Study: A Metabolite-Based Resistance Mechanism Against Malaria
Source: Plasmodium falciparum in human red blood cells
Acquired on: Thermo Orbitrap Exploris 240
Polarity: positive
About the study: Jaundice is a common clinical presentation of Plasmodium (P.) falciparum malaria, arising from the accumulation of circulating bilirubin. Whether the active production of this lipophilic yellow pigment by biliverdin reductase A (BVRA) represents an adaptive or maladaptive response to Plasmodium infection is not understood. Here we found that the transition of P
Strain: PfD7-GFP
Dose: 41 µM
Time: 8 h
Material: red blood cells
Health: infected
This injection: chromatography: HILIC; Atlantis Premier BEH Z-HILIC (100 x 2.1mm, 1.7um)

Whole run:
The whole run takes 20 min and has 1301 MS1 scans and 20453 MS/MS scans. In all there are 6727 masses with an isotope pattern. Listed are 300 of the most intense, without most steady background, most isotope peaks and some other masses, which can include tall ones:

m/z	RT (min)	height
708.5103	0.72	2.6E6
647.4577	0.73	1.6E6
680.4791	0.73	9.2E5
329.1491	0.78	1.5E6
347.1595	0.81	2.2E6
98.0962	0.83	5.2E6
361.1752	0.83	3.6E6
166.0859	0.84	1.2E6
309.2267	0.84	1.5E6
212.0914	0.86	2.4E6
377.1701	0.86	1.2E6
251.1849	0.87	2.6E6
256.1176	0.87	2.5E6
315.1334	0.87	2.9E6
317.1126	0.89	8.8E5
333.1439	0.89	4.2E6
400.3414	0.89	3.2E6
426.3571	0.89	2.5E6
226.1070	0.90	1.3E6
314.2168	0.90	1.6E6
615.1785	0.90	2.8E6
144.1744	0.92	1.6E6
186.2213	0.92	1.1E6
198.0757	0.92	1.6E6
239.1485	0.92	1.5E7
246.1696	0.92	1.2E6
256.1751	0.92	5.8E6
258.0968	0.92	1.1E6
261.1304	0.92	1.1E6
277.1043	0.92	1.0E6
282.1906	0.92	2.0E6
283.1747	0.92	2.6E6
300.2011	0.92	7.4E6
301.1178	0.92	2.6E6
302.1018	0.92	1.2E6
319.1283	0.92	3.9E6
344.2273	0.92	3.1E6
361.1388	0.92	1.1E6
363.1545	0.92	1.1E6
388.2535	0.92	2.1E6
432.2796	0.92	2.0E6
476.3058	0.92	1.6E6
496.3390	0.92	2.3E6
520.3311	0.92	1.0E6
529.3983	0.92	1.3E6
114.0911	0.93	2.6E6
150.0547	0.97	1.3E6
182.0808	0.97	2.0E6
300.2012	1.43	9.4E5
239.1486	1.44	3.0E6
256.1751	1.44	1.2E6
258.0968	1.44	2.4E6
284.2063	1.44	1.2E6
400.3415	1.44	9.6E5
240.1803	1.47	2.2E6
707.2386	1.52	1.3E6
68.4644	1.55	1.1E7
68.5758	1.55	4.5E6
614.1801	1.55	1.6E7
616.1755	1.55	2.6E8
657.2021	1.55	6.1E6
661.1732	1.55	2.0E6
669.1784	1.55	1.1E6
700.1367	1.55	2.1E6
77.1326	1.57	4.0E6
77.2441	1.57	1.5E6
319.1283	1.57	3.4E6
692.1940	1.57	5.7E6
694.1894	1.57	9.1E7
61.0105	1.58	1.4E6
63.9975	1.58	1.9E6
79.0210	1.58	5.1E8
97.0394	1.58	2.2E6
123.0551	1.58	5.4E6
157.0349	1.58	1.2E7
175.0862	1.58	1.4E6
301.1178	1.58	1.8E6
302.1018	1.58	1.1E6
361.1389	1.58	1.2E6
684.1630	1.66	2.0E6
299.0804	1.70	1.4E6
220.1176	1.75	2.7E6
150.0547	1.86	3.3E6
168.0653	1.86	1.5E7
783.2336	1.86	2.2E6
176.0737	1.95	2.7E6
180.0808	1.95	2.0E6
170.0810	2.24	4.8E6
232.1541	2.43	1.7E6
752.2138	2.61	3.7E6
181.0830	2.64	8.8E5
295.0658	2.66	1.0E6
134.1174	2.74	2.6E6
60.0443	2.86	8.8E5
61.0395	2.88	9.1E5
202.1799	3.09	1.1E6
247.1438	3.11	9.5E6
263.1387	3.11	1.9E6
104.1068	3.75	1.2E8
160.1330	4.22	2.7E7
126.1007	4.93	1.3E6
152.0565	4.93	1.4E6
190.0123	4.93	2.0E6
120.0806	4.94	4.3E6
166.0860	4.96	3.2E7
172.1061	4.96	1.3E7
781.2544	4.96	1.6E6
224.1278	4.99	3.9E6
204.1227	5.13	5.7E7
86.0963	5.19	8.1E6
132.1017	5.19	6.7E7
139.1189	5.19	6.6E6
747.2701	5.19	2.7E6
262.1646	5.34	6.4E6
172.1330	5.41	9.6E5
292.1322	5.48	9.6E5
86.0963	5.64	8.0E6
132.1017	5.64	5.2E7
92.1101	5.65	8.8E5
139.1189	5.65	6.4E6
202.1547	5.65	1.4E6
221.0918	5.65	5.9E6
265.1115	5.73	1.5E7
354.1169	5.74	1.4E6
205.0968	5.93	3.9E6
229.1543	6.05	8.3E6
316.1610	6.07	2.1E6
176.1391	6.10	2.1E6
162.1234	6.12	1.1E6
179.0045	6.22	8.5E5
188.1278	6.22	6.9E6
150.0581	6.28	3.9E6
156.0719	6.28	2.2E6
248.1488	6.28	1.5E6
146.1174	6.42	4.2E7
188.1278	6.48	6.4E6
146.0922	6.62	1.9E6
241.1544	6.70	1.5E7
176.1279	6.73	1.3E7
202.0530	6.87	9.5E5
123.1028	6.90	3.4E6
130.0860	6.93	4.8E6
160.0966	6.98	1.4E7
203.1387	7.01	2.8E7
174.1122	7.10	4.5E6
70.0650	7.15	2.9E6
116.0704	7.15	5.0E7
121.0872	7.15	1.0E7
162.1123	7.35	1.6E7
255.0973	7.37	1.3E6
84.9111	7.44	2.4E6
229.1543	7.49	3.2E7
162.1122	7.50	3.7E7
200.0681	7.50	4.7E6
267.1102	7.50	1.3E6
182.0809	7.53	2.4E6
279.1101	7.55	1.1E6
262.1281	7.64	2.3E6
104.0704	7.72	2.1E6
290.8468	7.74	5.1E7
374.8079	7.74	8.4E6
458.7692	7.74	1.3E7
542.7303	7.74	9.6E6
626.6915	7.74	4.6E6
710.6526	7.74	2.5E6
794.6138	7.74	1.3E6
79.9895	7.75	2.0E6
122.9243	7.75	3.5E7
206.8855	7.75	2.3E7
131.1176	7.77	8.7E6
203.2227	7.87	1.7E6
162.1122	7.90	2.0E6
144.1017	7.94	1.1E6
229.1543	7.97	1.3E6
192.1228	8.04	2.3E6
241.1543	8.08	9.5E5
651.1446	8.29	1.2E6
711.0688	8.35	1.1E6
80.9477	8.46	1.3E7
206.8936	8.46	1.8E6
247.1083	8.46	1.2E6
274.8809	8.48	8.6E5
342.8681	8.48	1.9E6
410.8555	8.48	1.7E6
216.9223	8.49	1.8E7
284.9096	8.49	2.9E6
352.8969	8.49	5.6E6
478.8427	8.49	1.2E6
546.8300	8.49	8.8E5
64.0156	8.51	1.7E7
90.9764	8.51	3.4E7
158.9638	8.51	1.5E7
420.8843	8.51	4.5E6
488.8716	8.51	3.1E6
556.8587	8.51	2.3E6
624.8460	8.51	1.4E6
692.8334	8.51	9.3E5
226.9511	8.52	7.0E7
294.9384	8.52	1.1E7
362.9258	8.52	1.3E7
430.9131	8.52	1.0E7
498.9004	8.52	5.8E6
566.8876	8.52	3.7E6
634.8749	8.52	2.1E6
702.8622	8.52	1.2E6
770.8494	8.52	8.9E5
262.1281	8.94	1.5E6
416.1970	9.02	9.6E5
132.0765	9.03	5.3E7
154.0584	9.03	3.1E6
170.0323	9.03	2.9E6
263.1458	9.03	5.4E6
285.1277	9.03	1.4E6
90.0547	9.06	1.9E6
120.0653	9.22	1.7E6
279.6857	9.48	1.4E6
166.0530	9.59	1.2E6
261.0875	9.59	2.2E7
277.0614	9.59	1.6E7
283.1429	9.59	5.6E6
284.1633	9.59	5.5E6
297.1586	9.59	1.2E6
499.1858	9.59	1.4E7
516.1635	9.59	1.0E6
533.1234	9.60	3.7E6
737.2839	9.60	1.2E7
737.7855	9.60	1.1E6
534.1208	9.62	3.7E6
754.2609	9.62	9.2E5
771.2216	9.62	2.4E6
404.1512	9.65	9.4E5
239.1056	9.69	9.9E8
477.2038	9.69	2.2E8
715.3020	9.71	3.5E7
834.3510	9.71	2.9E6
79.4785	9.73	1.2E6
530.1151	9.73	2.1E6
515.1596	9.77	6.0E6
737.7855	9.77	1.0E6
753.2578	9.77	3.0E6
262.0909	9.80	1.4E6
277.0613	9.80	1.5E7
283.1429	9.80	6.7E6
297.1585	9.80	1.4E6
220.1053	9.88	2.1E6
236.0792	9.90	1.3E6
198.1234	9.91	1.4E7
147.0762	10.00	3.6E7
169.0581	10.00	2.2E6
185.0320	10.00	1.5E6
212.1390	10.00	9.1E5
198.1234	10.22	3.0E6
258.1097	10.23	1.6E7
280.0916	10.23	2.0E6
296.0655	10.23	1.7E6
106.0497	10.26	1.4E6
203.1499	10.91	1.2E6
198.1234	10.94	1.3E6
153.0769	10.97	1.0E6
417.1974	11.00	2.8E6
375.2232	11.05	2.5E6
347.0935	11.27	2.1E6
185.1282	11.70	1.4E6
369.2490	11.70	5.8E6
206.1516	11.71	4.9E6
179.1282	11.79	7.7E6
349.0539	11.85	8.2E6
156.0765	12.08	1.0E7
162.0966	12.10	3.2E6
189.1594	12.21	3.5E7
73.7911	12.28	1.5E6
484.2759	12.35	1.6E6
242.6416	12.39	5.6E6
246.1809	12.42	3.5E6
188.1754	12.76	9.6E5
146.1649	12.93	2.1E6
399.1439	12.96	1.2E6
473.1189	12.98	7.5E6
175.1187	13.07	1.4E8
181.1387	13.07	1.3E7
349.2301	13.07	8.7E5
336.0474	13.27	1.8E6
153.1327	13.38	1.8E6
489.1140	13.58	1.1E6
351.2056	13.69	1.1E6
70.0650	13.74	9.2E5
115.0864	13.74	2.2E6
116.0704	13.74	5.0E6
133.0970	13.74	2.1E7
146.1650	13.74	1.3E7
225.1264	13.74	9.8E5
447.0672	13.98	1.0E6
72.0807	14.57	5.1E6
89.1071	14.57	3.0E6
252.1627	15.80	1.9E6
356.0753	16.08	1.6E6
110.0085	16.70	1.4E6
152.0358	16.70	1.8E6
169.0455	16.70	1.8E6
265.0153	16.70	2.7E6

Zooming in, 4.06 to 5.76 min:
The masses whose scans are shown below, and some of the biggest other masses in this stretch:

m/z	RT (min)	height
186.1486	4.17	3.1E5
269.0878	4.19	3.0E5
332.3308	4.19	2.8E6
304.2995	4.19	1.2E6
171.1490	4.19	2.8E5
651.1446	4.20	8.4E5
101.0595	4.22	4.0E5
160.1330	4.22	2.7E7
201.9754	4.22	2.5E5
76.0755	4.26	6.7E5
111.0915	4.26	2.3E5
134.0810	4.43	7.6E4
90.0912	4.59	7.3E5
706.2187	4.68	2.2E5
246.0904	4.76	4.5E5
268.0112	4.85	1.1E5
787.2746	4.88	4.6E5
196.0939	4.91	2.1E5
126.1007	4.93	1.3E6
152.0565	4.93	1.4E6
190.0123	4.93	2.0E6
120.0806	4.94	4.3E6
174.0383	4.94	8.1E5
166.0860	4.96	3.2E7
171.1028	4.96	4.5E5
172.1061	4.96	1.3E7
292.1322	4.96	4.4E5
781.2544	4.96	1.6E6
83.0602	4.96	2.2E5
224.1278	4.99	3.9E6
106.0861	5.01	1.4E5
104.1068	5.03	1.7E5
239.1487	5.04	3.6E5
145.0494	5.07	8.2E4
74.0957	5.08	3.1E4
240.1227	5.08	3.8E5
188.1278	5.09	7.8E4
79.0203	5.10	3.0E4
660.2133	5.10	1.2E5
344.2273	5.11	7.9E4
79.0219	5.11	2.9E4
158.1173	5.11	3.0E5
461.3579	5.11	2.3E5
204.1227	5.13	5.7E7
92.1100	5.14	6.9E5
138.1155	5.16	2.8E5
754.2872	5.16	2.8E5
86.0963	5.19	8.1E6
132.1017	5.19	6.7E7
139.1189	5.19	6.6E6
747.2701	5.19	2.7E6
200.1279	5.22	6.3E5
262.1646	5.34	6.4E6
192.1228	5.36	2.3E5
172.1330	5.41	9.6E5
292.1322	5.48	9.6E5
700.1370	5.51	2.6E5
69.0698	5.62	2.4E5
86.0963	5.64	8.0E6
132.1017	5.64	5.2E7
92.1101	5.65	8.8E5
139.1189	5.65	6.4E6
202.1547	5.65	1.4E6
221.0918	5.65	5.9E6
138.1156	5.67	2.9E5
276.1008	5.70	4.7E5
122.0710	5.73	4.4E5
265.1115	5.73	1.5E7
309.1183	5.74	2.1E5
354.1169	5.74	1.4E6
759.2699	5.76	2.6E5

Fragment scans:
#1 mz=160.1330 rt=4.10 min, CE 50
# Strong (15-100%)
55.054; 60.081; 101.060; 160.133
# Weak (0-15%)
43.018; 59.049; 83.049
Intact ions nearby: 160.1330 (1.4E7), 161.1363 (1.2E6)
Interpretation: Composition C8H18NO2+; not identified further. (p = 1.00).
Peak assignments: 43.018 C2H3O+; 55.054 C4H7+; 59.049 C3H7O+; 60.081 C3H10N+; 83.049 C5H7O+; 101.060 C5H9O2+ loss of C3H9N; 160.133 C8H18NO2+ precursor

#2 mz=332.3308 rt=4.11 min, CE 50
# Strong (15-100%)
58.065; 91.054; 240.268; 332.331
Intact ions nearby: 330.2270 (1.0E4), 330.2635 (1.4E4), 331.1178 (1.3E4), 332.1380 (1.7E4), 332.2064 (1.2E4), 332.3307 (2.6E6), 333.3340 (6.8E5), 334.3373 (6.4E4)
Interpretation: Benzyl-dimethyl-tetradecylammonium, CCCCCCCCCCCCCC[N+](C)(C)Cc1ccccc1 or a close isomer (C23H42N, [M]+). (p = 0.97). Likely class: Benzene and substituted derivatives.
Peak assignments: 58.065 C3H8N+; 91.054 C7H7+; 240.268 C16H34N+ loss of C7H8; 332.331 C23H42N+ precursor

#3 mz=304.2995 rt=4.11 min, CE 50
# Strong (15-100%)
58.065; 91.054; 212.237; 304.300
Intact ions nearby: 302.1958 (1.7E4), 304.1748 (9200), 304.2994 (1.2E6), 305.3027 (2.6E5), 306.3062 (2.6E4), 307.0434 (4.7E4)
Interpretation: Composition C21H38N+; not identified further. (p = 1.00). Likely class: Benzene and substituted derivatives.
Peak assignments: 58.065 C3H8N+; 91.054 C7H7+; 212.237 C14H30N+ loss of C7H8; 304.300 C21H38N+ precursor

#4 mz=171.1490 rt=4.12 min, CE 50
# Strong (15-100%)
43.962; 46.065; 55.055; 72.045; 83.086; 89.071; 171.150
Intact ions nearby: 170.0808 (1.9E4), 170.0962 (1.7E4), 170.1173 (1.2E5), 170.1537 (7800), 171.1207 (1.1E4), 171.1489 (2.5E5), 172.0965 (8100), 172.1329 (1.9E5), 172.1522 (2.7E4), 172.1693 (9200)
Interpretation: 3-Cyclohexyl-1,1-dimethylurea, CN(C)C(=O)NC1CCCCC1; C9H18N2O, [M+H]+. No standard was run. (p = 0.92). Likely class: Organic carbonic acids and derivatives.
Chance of each structure for C9H18N2O [M+H]+: 3-Cyclohexyl-1,1-dimethylurea, CN(C)C(=O)NC1CCCCC1 (0.92); not listed (0.08)
Peak assignments: 46.065 C2H8N+; 55.055 C4H7+; 72.045 C3H6NO+ loss of C6H13N; 83.086 C6H11+ loss of C3H8N2O; 89.071 C3H9N2O+ loss of C6H10; 171.150 C9H19N2O+ precursor

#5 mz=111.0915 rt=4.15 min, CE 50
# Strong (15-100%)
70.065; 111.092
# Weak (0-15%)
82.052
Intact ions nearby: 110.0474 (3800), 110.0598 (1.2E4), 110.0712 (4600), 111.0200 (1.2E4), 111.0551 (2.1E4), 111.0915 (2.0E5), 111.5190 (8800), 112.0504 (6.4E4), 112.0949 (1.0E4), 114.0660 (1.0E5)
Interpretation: Composition C6H11N2+; not identified further. (p = 1.00).
Peak assignments: 70.065 C4H8N+ loss of C2H3N; 111.092 C6H11N2+ precursor

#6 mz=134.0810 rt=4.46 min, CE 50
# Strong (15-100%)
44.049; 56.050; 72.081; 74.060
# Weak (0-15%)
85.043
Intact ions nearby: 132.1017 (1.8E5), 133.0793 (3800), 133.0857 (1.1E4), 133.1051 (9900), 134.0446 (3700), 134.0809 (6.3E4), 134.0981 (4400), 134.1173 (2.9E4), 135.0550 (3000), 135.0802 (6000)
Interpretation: Likely formula C5H11NO3 ([M+H]+, ion C5H12NO3+). (p = 0.98). Likely class: Carboxylic acids and derivatives.
Peak assignments: 44.049 C2H6N+ loss of C3H6O3; 56.050 C3H6N+ loss of C2H6O3; 72.081 C4H10N+ loss of CH2O3; 74.060 C3H8NO+ loss of C2H4O2

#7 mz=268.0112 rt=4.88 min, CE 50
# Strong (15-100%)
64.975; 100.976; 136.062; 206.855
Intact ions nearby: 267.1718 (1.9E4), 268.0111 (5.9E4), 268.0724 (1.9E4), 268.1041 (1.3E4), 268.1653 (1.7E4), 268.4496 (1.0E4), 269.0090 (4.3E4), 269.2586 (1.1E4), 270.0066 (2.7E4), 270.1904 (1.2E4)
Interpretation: Likely inorganic or metal-containing ion. (p = 0.65) The spectrum may be mixed.

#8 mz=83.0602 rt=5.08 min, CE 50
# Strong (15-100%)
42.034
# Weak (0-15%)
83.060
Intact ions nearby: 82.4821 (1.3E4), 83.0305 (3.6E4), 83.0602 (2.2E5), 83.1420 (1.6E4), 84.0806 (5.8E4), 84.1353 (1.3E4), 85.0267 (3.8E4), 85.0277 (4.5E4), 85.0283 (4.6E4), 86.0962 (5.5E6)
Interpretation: Composition C4H7N2+; not identified further. A better scan would help confirm this. (p = 0.98).
Peak assignments: 42.034 C2H4N+ loss of C2H3N; 83.060 C4H7N2+ precursor

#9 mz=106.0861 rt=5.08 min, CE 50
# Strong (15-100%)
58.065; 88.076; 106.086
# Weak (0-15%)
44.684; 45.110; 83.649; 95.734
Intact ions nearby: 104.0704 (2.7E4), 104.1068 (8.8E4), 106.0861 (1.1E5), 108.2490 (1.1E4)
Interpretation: Likely formula C4H11NO2 ([M+H]+, ion C4H12NO2+). (p = 0.92).
Chance of each structure for C4H11NO2 [M+H]+: 2-hydroxy-N,N-dimethylethanamine oxide, C[N+](C)([O-])CCO (0.49); not listed (0.51)
Peak assignments: 58.065 C3H8N+ loss of CH4O2; 88.076 C4H10NO+ loss of H2O; 106.086 C4H12NO2+ precursor

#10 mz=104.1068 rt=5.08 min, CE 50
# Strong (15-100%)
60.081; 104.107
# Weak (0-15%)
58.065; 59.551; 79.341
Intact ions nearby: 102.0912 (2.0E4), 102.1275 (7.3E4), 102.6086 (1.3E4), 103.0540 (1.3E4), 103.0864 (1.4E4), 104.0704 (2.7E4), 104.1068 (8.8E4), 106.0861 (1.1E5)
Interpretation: Choline, C[N+](C)(C)CCO; C5H14NO, [M]+. No standard was run. (p = 0.93). Likely class: Organonitrogen compounds.
Chance of each structure for C5H14NO [M]+: Choline, C[N+](C)(C)CCO (0.93); not listed (0.07)
Peak assignments: 58.065 C3H8N+ dimethyliminium; 60.081 C3H10N+ protonated trimethylamine; 104.107 C5H14NO+ precursor

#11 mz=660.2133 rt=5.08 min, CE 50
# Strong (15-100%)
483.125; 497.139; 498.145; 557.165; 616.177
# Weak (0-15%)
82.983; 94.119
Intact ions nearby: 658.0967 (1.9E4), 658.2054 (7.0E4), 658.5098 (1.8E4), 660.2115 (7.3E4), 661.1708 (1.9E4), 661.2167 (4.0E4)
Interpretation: Candidate ion formulas, none certain: C39H35FN3O2S2+, score 0.28.

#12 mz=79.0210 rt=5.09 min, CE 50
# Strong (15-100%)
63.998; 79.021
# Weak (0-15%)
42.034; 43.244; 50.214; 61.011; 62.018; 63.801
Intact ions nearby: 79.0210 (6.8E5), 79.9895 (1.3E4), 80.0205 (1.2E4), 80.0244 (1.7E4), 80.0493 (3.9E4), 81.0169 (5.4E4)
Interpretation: [M+H]+ of C2H6OS, probably Dimethyl sulfoxide, C[S+](C)[O-]. (p = 0.90).
Chance of each structure for C2H6OS [M+H]+: Dimethyl sulfoxide, C[S+](C)[O-] (0.90); not listed (0.10)
Peak assignments: 61.011 C2H5S+ loss of H2O; 79.021 C2H7OS+ precursor

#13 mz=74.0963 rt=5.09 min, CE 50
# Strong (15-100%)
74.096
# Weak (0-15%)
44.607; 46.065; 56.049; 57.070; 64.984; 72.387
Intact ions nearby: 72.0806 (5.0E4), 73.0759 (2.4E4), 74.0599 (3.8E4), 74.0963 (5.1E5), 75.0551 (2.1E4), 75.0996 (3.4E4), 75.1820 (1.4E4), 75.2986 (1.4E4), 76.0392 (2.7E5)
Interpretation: Composition C4H12N+; not identified further. (p = 1.00). Likely class: Organonitrogen compounds.
Peak assignments: 46.065 C2H8N+ loss of C2H4; 57.070 C4H9+ loss of NH3; 74.096 C4H12N+ precursor

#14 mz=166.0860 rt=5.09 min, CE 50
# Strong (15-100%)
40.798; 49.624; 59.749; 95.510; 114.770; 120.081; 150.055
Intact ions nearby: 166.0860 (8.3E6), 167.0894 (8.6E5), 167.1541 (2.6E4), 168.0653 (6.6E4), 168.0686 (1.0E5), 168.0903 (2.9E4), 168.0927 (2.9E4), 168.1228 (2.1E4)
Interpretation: Likely formula C9H11NO2 ([M+H]+, ion C9H12NO2+). A better scan would help confirm this. (p = 0.79).
Chance of each structure for C9H11NO2 [M+H]+: 4-(Dimethylamino)benzoic acid, CN(C)c1ccc(C(=O)O)cc1 (0.37); not listed (0.63)
Peak assignments: 120.081 C8H10N+ loss of CH2O2; 150.055 C8H8NO2+ loss of CH4

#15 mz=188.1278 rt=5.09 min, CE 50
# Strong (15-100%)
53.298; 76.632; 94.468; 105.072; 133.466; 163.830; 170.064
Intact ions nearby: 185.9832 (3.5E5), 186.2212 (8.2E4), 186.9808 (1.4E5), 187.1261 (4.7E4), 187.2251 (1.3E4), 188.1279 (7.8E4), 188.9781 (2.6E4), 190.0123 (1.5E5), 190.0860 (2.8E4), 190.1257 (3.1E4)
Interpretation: Best ion formula, uncertain: C9H18NO3+. Much of the strong signal is not assigned to this ion.

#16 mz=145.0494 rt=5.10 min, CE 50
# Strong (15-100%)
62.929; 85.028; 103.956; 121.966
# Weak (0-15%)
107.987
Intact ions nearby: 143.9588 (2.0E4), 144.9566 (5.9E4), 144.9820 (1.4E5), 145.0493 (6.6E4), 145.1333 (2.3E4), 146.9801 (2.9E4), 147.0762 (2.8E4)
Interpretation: Composition C6H9O4+; not identified further. Much of the strong signal is not assigned to this ion. The spectrum may be mixed.

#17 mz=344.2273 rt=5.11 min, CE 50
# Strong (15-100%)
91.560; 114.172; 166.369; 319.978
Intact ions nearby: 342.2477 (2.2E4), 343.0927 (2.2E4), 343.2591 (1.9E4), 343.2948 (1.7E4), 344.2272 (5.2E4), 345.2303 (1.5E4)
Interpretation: Best ion formula, uncertain: C14H34NO8+. A better scan would help confirm this. Much of the strong signal is not assigned to this ion.

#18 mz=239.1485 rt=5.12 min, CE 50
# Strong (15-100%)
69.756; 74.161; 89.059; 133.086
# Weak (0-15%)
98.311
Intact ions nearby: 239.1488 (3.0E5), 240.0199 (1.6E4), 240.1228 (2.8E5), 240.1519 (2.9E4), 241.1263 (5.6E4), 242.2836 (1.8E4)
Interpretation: [M+H]+ of C10H22O6; best candidate, uncertain: pentaethylene glycol, OCCOCCOCCOCCOCCO. A better scan would help confirm this. (p = 0.52).
Chance of each structure for C10H22O6 [M+H]+: pentaethylene glycol, OCCOCCOCCOCCOCCO (0.52); not listed (0.48)
Peak assignments: 89.059 C4H9O2+; 133.086 C6H13O3+

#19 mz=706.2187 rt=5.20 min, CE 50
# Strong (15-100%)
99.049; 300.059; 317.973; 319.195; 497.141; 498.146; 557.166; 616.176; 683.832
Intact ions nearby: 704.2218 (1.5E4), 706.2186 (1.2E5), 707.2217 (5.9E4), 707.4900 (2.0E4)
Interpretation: Candidate ion formulas, none certain: C37H37N3NaO8S+, score 0.16.

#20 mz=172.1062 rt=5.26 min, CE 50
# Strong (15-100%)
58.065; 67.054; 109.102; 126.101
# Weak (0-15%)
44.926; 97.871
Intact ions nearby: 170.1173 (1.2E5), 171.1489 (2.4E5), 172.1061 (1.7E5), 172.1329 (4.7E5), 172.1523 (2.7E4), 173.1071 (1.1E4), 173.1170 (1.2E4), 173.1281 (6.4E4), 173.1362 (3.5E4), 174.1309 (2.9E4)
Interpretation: Losses from the precursor: CH2O2 to 126.101. The spectrum may be mixed.

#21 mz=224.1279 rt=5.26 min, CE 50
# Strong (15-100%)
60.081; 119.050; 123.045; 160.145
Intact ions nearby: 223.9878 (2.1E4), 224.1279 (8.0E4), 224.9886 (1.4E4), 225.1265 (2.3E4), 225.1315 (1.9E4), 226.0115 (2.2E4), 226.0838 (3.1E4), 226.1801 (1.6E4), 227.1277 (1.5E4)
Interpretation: Composition C12H18NO3+; not identified further. A better scan would help confirm this.

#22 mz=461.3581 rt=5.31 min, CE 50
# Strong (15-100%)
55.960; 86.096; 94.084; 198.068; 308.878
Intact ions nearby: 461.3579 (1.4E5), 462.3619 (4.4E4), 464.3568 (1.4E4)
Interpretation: Composition C24H49N2O6+; not identified further. A better scan would help confirm this.

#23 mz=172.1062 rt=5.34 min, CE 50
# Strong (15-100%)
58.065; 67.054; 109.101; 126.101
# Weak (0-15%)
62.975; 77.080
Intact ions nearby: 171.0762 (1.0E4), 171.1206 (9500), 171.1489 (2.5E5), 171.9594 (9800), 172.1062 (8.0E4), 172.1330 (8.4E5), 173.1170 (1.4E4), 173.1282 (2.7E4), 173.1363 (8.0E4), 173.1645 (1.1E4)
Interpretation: Losses from the precursor: CH2O2 to 126.101. The spectrum may be mixed.

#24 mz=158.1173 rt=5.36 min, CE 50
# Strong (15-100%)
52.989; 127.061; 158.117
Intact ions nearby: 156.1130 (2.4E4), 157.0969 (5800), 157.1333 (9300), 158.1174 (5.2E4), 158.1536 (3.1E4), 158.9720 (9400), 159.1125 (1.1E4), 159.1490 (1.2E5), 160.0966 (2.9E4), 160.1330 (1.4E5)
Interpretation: Composition C8H16NO2+; not identified further. A better scan would help confirm this.

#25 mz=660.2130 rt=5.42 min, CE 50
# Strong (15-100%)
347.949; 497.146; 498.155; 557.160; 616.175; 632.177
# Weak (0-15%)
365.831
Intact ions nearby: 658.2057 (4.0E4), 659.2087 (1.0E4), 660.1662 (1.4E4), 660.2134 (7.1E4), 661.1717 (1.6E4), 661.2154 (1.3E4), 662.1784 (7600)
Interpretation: Candidate ion formulas, none certain: C20H44N3O17P2+, score 0.41.

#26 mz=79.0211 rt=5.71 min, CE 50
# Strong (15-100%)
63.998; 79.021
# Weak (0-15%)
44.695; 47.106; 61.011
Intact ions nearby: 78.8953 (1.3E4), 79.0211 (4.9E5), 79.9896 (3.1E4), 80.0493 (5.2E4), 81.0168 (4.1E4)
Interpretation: Dimethyl sulfoxide, C[S+](C)[O-]; C2H6OS, [M+H]+. No standard was run. (p = 0.90).
Chance of each structure for C2H6OS [M+H]+: Dimethyl sulfoxide, C[S+](C)[O-] (0.90); not listed (0.10)
Peak assignments: 61.011 C2H5S+ loss of H2O; 79.021 C2H7OS+ precursor

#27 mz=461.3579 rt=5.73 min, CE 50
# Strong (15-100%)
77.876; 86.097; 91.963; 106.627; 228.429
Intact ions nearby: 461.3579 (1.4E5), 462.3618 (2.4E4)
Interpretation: Best ion formula, uncertain: C24H49N2O6+. Much of the strong signal is not assigned to this ion.

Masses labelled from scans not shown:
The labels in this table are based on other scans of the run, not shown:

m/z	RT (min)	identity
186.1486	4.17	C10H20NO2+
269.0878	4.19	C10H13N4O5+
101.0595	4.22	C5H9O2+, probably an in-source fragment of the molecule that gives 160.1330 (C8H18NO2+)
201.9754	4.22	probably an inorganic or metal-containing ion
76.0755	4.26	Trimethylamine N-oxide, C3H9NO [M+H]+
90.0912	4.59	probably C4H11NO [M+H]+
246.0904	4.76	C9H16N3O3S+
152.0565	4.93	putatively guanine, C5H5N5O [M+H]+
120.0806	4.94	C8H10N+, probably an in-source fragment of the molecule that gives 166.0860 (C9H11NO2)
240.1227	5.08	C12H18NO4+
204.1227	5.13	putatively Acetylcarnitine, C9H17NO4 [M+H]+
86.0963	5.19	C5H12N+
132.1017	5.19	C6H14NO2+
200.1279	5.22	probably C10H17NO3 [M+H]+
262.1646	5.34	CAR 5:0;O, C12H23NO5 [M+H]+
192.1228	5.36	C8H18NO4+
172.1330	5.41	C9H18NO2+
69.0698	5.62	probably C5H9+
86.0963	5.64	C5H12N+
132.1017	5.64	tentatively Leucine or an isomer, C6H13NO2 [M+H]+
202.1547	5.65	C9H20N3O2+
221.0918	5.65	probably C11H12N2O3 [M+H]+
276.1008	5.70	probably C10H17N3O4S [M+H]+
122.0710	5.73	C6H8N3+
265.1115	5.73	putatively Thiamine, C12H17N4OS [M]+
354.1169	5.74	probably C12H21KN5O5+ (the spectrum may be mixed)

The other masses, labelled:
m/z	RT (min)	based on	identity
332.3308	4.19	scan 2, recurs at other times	Benzyl-dimethyl-tetradecylammonium or an isomer, C23H42N [M]+, usually a lab contaminant (perhaps background, or a peak's tail)
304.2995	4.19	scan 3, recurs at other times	C21H38N+ (perhaps background, or a peak's tail)
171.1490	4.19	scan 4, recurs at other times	3-Cyclohexyl-1,1-dimethylurea, C9H18N2O [M+H]+ (perhaps background, or a peak's tail)
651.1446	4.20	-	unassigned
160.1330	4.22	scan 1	C8H18NO2+
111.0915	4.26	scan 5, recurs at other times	C6H11N2+ (perhaps background, or a peak's tail)
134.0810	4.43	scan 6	probably C5H11NO3 [M+H]+
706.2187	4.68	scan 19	unassigned
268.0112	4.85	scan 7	probably an inorganic or metal-containing ion
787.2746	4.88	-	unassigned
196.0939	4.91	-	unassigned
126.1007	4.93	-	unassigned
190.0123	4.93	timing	probably [M+K]+ of the molecule that gives 152.0565 (putatively guanine)
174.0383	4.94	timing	probably [M+Na]+ of the molecule that gives 152.0565 (putatively guanine)
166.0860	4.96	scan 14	probably C9H11NO2 [M+H]+
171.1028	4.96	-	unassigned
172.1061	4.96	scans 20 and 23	unassigned
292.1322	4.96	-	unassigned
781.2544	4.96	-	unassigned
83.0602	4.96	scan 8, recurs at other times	probably C4H7N2+ (perhaps background, or a peak's tail)
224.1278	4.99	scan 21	probably C12H18NO3+
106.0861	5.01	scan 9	probably C4H11NO2 [M+H]+
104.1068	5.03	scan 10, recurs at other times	Choline, C5H14NO [M]+ (perhaps background, or a peak's tail)
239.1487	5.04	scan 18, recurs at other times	tentatively pentaethylene glycol, C10H22O6 [M+H]+, usually a lab contaminant (perhaps background, or a peak's tail)
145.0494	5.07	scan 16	probably C6H9O4+ (the spectrum may be mixed)
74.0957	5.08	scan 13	C4H12N+
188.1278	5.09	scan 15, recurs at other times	tentatively C9H18NO3+ (the spectrum may be mixed) (perhaps background, or a peak's tail)
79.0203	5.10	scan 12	likely Dimethyl sulfoxide, C2H6OS [M+H]+, usually a lab contaminant
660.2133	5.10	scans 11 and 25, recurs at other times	unassigned (perhaps background, or a peak's tail)
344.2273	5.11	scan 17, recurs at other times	tentatively C14H34NO8+ (the spectrum may be mixed) (perhaps background, or a peak's tail)
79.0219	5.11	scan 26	Dimethyl sulfoxide, C2H6OS [M+H]+, usually a lab contaminant
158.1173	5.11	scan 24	probably C8H16NO2+
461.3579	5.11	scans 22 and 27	probably C24H49N2O6+
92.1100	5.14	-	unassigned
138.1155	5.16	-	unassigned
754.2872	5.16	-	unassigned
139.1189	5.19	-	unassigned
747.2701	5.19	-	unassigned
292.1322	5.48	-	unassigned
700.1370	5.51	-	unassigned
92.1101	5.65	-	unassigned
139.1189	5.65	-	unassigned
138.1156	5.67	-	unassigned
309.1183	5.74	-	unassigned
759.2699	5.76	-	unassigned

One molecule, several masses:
- At 4.93 min, 3 masses probably come from one molecule, putatively guanine (C5H5N5O): 152.0565 [M+H]+, 174.0383 [M+Na]+ and 190.0123 [M+K]+.
- At 4.96 min, 2 masses probably come from one molecule, C9H11NO2: 166.0860 [M+H]+ and 120.0806 fragment.